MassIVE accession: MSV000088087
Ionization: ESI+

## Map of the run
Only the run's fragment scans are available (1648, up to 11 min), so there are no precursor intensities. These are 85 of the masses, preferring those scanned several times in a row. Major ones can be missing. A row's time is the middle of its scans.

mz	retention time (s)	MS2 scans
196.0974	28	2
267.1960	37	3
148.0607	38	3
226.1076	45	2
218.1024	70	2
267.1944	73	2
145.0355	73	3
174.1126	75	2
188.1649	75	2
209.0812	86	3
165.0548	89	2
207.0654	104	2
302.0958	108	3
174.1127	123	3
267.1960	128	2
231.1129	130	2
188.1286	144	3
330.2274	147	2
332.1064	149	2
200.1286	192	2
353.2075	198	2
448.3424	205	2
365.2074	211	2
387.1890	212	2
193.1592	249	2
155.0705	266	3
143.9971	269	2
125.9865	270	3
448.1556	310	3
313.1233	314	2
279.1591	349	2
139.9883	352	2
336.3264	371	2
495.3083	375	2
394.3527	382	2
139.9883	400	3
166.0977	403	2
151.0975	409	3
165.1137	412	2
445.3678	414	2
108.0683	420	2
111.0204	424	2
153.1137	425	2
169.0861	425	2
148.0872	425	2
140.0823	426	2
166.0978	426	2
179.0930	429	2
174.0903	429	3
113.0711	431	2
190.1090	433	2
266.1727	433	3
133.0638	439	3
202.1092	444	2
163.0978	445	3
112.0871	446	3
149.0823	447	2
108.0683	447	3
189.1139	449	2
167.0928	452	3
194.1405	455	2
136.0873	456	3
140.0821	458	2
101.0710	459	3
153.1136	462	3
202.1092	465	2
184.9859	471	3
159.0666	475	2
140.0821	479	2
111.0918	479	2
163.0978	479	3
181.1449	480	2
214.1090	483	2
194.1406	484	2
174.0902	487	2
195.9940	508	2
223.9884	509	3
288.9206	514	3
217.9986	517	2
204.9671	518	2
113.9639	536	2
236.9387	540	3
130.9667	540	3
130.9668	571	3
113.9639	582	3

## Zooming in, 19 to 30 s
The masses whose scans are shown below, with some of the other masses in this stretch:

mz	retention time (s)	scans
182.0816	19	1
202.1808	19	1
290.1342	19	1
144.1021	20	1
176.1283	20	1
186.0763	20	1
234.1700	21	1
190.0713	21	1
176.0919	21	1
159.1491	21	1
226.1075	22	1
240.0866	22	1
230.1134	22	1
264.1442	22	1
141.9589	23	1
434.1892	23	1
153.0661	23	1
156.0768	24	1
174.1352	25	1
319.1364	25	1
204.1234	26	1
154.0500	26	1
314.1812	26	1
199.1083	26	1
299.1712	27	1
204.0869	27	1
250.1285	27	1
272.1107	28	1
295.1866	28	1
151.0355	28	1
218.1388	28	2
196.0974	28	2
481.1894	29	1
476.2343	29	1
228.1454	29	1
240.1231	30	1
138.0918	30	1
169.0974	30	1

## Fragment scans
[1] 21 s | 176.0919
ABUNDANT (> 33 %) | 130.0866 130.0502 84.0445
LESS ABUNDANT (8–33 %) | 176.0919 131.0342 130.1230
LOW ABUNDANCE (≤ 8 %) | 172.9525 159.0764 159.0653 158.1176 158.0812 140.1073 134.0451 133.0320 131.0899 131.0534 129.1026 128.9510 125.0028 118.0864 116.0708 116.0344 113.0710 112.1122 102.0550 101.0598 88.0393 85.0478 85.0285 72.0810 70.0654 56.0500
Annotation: Likely Poly(gamma-ethyl L-glutamate), CCOC(=O)CCC(N)C(=O)O (C7H13NO4, [M+H]+).
Possible structures for C7H13NO4 [M+H]+ (probability):
  Poly(gamma-ethyl L-glutamate), CCOC(=O)CCC(N)C(=O)O: 0.74
  not listed: 0.26
Peak assignments:
  56.0500: C3H6N+ loss of C4H8O4
  84.0445: C4H6NO+ loss of C3H8O3
  85.0285: C4H5O2+ loss of C3H9NO2
  88.0393: C3H6NO2+ loss of C4H8O2
  102.0550: C4H8NO2+ (piece *CCC(N)C(=O)O)
  116.0708: C5H10NO2+ loss of C2H4O2
  130.0502: C5H8NO3+ loss of C2H6O
  130.0866: C6H12NO2+ loss of CH2O2
  131.0342: C5H7O4+ loss of C2H7N
  134.0451: C4H8NO4+ loss of C3H6
  158.0812: C7H12NO3+ loss of H2O
  159.0653: C7H11O4+ loss of NH3
  176.0919: C7H14NO4+ precursor

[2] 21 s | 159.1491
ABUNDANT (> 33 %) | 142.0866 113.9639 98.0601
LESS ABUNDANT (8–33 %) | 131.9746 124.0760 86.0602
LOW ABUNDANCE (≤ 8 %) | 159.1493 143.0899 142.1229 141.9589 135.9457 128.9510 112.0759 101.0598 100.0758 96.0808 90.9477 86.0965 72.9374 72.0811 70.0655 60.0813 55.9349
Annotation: Composition C8H19N2O+; not identified further. A better scan would help confirm this. Some main peaks are unassigned, so the spectrum may be mixed.

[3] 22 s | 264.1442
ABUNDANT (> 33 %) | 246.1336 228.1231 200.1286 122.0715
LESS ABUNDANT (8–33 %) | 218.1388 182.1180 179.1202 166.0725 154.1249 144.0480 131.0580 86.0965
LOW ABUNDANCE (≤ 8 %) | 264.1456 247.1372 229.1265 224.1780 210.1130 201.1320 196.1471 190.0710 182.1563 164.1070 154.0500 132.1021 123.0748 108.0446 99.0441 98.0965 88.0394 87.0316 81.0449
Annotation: Ion C11H22NO6+, likely [M+H]+ of C11H21NO6; structure open.

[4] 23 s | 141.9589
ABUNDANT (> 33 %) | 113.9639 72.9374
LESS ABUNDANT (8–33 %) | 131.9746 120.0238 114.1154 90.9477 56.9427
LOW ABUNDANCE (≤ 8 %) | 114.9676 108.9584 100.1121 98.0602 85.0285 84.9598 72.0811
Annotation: Likely inorganic or metal-containing ion.

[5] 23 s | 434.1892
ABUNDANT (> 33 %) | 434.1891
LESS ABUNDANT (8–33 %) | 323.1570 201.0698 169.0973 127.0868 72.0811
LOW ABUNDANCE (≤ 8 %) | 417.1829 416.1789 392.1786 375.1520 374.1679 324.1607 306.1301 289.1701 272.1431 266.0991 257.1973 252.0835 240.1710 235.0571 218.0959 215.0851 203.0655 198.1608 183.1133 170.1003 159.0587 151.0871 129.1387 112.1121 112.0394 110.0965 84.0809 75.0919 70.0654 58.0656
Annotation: Ion C17H32N5O4S2+, likely [M+H]+ of C17H31N5O4S2; structure open.
Peak assignments:
  58.0656: C3H8N+
  70.0654: C4H8N+
  72.0811: C4H10N+
  75.0919: C3H11N2+
  84.0809: C5H10N+
  110.0965: C7H12N+
  112.0394: C5H6NO2+
  112.1121: C7H14N+
  127.0868: C6H11N2O+
  129.1387: C7H17N2+
  151.0871: C8H11N2O+
  159.0587: C6H11N2OS+
  169.0973: C8H13N2O2+
  183.1133: C9H15N2O2+
  198.1608: C10H20N3O+
  240.1710: C12H22N3O2+ loss of C5H10N2O2S2
  257.1973: C12H25N4O2+ loss of C5H7NO2S2
  266.0991: C9H20N3O2S2+ loss of C8H12N2O2
  272.1431: C12H22N3O2S+ loss of C5H10N2O2S
  289.1701: C12H25N4O2S+ loss of C5H7NO2S
  306.1301: C12H24N3O2S2+ loss of C5H8N2O2
  323.1570: C12H27N4O2S2+ loss of C5H5NO2
  374.1679: C15H28N5O2S2+ loss of C2H4O2
  375.1520: C15H27N4O3S2+ loss of C2H5NO
  392.1786: C15H30N5O3S2+ loss of C2H2O
  416.1789: C17H30N5O3S2+ loss of H2O
  434.1891: C17H32N5O4S2+ precursor

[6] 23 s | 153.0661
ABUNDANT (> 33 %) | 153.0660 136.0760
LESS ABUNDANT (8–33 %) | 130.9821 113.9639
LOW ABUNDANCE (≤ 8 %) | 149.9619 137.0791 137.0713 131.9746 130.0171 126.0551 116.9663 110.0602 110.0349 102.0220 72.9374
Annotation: Best ion formula, uncertain: C7H9N2O2+.

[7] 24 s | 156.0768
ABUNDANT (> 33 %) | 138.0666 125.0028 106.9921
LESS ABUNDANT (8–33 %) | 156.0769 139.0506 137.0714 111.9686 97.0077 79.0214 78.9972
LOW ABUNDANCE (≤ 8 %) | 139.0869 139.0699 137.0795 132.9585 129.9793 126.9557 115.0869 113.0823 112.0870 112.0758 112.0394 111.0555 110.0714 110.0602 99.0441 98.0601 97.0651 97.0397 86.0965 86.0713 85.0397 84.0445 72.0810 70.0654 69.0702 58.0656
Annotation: [M+H]+ of C6H9N3O2; a weak lead is histidine, NC(Cc1c[nH]cn1)C(=O)O or something close to it. Some main peaks are unassigned, so the spectrum may be mixed.

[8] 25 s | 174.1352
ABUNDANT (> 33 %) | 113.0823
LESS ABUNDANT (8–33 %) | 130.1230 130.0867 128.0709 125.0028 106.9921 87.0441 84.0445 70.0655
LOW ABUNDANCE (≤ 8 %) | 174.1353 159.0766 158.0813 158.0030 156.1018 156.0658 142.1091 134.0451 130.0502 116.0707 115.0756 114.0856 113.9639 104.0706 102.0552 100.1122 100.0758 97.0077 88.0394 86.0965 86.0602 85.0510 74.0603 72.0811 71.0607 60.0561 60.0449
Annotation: Best ion formula, uncertain: C6H16N5O+. This spectrum alone may not be enough to confirm it.
Peak assignments:
  70.0655: C4H8N+ loss of C2H8N4O
  71.0607: C3H7N2+ loss of C3H9N3O
  84.0445: C4H6NO+ loss of C2H10N4
  86.0602: C4H8NO+ loss of C2H8N4
  113.0823: C4H9N4+ loss of C2H7NO
  142.1091: C5H12N5+ loss of CH4O
  174.1353: C6H16N5O+ precursor

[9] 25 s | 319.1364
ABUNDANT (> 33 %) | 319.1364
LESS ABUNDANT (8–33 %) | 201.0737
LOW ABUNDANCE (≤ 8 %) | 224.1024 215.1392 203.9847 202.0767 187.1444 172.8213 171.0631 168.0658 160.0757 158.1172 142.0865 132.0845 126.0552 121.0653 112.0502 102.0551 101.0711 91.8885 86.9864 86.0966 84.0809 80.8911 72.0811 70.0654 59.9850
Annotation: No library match. No formula scored well. Low-mass fragments fit 168.0658 C8H10NO3+, 158.1172 C8H16NO2+, 126.0552 C6H8NO2+, 121.0653 C8H9O+, 112.0502 C4H6N3O+, 102.0551 C4H8NO2+, 86.0966 C5H12N+, 84.0809 C5H10N+, 72.0811 C4H10N+, 70.0654 C4H8N+. Often a marker: 84.0809 (lysine or pipecolate immonium); isomers are possible.

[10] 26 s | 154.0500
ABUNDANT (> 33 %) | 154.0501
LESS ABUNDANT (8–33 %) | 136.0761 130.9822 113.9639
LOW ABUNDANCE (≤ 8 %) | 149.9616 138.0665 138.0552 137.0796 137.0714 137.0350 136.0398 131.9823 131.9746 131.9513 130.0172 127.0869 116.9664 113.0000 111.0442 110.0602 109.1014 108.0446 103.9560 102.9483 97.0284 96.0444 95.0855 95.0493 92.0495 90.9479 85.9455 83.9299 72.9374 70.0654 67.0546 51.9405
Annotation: Ion C7H8NO3+, likely [M+H]+ of C7H7NO3; structure open.

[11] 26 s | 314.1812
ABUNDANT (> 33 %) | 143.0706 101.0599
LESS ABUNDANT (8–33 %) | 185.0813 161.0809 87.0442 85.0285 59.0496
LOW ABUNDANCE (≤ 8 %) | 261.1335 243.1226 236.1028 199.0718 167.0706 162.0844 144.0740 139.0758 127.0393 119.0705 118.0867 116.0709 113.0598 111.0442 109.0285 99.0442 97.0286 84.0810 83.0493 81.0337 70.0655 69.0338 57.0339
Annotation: Ion C12H28NO8+, likely [M+NH4]+ of C12H24O8; structure open.
Peak assignments:
  59.0496: C3H7O+
  81.0337: C5H5O+
  85.0285: C4H5O2+
  87.0442: C4H7O2+
  97.0286: C5H5O2+
  99.0442: C5H7O2+
  101.0599: C5H9O2+
  113.0598: C6H9O2+
  143.0706: C7H11O3+
  161.0809: C7H13O4+
  185.0813: C9H13O4+

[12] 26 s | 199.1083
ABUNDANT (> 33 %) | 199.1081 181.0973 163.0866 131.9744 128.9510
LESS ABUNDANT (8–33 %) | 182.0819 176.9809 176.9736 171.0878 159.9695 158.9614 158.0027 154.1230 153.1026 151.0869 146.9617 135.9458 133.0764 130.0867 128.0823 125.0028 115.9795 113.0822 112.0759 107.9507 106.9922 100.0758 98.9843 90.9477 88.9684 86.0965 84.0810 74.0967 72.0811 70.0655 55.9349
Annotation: Best ion formula, uncertain: C9H15N2O3+.

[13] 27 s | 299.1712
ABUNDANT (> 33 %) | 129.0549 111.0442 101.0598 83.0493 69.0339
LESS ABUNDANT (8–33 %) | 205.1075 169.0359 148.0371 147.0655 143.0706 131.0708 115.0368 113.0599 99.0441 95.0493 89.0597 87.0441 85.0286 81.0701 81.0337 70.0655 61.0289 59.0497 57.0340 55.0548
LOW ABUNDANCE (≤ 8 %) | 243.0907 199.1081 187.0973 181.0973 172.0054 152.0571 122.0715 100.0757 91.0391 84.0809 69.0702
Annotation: Best ion formula, uncertain: C12H27O8+.
Peak assignments:
  55.0548: C4H7+
  57.0340: C3H5O+
  59.0497: C3H7O+
  61.0289: C2H5O2+
  69.0339: C4H5O+
  69.0702: C5H9+
  81.0337: C5H5O+
  81.0701: C6H9+
  83.0493: C5H7O+
  85.0286: C4H5O2+
  87.0441: C4H7O2+
  89.0597: C4H9O2+
  91.0391: C3H7O3+
  95.0493: C6H7O+
  99.0441: C5H7O2+
  101.0598: C5H9O2+
  111.0442: C6H7O2+
  113.0599: C6H9O2+
  129.0549: C6H9O3+
  131.0708: C6H11O3+
  143.0706: C7H11O3+
  147.0655: C6H11O4+
  187.0973: C9H15O4+
  205.1075: C9H17O5+

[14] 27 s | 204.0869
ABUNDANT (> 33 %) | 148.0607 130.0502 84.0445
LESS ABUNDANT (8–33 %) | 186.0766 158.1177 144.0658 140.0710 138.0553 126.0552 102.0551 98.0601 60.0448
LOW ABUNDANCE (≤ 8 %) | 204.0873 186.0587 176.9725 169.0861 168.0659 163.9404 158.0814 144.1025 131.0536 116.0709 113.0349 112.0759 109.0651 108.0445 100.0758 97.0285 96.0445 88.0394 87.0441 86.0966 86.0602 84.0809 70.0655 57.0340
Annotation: [M+H]+ of C8H13NO5; a weak lead is 2-(propanoylamino)pentanedioic acid, CCC(=O)NC(CCC(=O)O)C(=O)O or something close to it.
Possible structures for C8H13NO5 [M+H]+ (probability):
  2-(propanoylamino)pentanedioic acid, CCC(=O)NC(CCC(=O)O)C(=O)O: 0.41
  not listed: 0.59
Peak assignments:
  57.0340: C3H5O+ loss of C5H9NO4
  60.0448: C2H6NO+ loss of C6H8O4
  84.0445: C4H6NO+ loss of C4H8O4
  86.0602: C4H8NO+ loss of C4H6O4
  87.0441: C4H7O2+ loss of C4H7NO3
  96.0445: C5H6NO+ loss of C3H8O4
  97.0285: C5H5O2+ loss of C3H9NO3
  98.0601: C5H8NO+ loss of C3H6O4
  102.0551: C4H8NO2+ loss of C4H6O3
  109.0651: C7H9O+ loss of CH5NO4
  112.0759: C6H10NO+ loss of C2H4O4
  126.0552: C6H8NO2+ loss of C2H6O3
  130.0502: C5H8NO3+ loss of C3H6O2
  138.0553: C7H8NO2+
  140.0710: C7H10NO2+ loss of CH2O2 + H2O
  144.0658: C6H10NO3+ loss of C2H4O2
  148.0607: C5H10NO4+ loss of C3H4O
  158.0814: C7H12NO3+ loss of CH2O2
  168.0659: C8H10NO3+ loss of 2 H2O
  186.0766: C8H12NO4+ loss of H2O
  204.0873: C8H14NO5+ precursor

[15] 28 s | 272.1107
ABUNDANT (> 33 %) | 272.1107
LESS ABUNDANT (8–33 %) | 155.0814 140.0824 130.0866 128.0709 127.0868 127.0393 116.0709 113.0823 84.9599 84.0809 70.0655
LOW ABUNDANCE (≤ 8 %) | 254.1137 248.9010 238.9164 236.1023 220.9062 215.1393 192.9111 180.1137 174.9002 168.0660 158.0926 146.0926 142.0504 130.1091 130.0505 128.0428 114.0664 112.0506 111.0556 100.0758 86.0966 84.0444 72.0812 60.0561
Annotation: Best ion formula, uncertain: C10H19NNaO6+. This ion alone may not settle the call.
Peak assignments:
  70.0655: C4H8N+
  72.0812: C4H10N+
  84.0444: C4H6NO+ loss of C6H13NaO5
  84.0809: C5H10N+ loss of C5H9NaO6
  86.0966: C5H12N+ loss of C5H7NaO6
  100.0758: C5H10NO+ loss of C5H9NaO5
  116.0709: C5H10NO2+ loss of C5H9NaO4
  127.0393: C6H7O3+
  128.0709: C6H10NO2+ loss of C4H9NaO4
  130.0505: C5H8NO3+ loss of C5H11NaO3
  130.0866: C6H12NO2+ loss of C4H7NaO4
  142.0504: C6H8NO3+
  168.0660: C8H10NO3+
  272.1107: C10H19NNaO6+ precursor

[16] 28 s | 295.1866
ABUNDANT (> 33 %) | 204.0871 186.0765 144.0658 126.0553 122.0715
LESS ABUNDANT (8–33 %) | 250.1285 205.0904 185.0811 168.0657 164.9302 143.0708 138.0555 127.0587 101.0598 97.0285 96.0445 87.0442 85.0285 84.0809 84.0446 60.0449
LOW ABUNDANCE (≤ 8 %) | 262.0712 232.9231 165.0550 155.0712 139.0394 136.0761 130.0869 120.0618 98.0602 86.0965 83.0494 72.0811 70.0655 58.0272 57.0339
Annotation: Ion C12H27N2O6+, likely [M+NH4]+ of C12H23NO6; structure open.
Possible structures for C12H23NO6 [M+NH4]+ (probability):
  CCC(C)OC1OC(CO)C(O)C(O)C1NC(C)=O: 0.09
  CCCCOC1OC(CO)C(O)C(O)C1NC(C)=O: 0.09
  tert-Butyl 2-acetamido-2-deoxy-b-glucopyranoside, CC(=O)NC1C(OC(C)(C)C)OC(CO)C(O)C1O: 0.09
  not listed: 0.73
Peak assignments:
  57.0339: C3H5O+
  60.0449: C2H6NO+
  83.0494: C5H7O+
  84.0446: C4H6NO+
  84.0809: C5H10N+
  85.0285: C4H5O2+
  86.0965: C5H12N+
  87.0442: C4H7O2+
  96.0445: C5H6NO+
  97.0285: C5H5O2+
  98.0602: C5H8NO+
  101.0598: C5H9O2+ loss of C7H18N2O4
  126.0553: C6H8NO2+
  130.0869: C6H12NO2+ loss of C6H15NO4
  138.0555: C7H8NO2+
  139.0394: C7H7O3+
  143.0708: C7H11O3+
  144.0658: C6H10NO3+
  155.0712: C8H11O3+
  185.0811: C9H13O4+
  250.1285: C10H20NO6+ loss of C2H7N

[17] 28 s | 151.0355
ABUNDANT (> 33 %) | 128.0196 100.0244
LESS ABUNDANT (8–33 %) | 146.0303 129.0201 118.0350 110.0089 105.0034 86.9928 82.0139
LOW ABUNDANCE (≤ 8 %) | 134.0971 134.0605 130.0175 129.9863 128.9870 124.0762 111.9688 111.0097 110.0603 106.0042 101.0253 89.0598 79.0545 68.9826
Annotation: Probably not a sample metabolite as such: magnesium adduct ion, MgC5H7N2O2+.

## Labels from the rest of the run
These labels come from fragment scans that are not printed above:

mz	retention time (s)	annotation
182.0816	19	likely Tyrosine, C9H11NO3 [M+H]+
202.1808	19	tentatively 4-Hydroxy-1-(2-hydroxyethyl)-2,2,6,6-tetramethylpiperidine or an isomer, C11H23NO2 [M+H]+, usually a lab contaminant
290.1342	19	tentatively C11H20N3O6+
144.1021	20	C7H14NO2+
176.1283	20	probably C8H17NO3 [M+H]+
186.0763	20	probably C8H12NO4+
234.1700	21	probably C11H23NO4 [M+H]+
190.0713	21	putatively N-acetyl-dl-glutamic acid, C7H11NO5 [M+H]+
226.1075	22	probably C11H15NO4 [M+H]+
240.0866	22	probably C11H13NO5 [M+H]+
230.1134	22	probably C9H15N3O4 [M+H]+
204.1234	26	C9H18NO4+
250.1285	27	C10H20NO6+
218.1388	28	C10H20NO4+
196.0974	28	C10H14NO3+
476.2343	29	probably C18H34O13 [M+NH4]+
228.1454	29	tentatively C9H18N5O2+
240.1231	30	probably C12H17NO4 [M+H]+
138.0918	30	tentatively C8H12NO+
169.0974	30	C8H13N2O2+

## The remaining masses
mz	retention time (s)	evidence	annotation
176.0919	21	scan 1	likely Poly(gamma-ethyl L-glutamate), C7H13NO4 [M+H]+
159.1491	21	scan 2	probably C8H19N2O+ (the spectrum may be mixed)
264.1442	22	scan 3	probably C11H21NO6 [M+H]+
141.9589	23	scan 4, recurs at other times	probably an inorganic or metal-containing ion (perhaps background, or a peak's tail)
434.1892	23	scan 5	probably C17H31N5O4S2 [M+H]+
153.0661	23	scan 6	tentatively C7H9N2O2+
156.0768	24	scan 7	tentatively histidine or an isomer, C6H9N3O2 [M+H]+ (the spectrum may be mixed)
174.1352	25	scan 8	tentatively C6H16N5O+
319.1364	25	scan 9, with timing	probably [M+Na]+ of the molecule that gives 314.1812 (C12H24O8)
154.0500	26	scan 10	probably C7H7NO3 [M+H]+
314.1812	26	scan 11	probably C12H24O8 [M+NH4]+
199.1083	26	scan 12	tentatively C9H15N2O3+
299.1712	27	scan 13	tentatively C12H27O8+
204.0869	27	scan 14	tentatively 2-(propanoylamino)pentanedioic acid or an isomer, C8H13NO5 [M+H]+
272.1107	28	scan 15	tentatively C10H19NNaO6+
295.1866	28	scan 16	probably C12H23NO6 [M+NH4]+
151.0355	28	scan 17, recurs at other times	probably a magnesium adduct ion (perhaps background, or a peak's tail)
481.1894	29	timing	probably [M+Na]+ of the molecule that gives 476.2343 (C18H34O13)

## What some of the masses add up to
- At 26 s, 2 masses probably come from one molecule, C12H24O8: 314.1812 [M+NH4]+ and 319.1364 [M+Na]+.
- At 29 s, 2 masses probably come from one molecule, C18H34O13: 476.2343 [M+NH4]+ and 481.1894 [M+Na]+.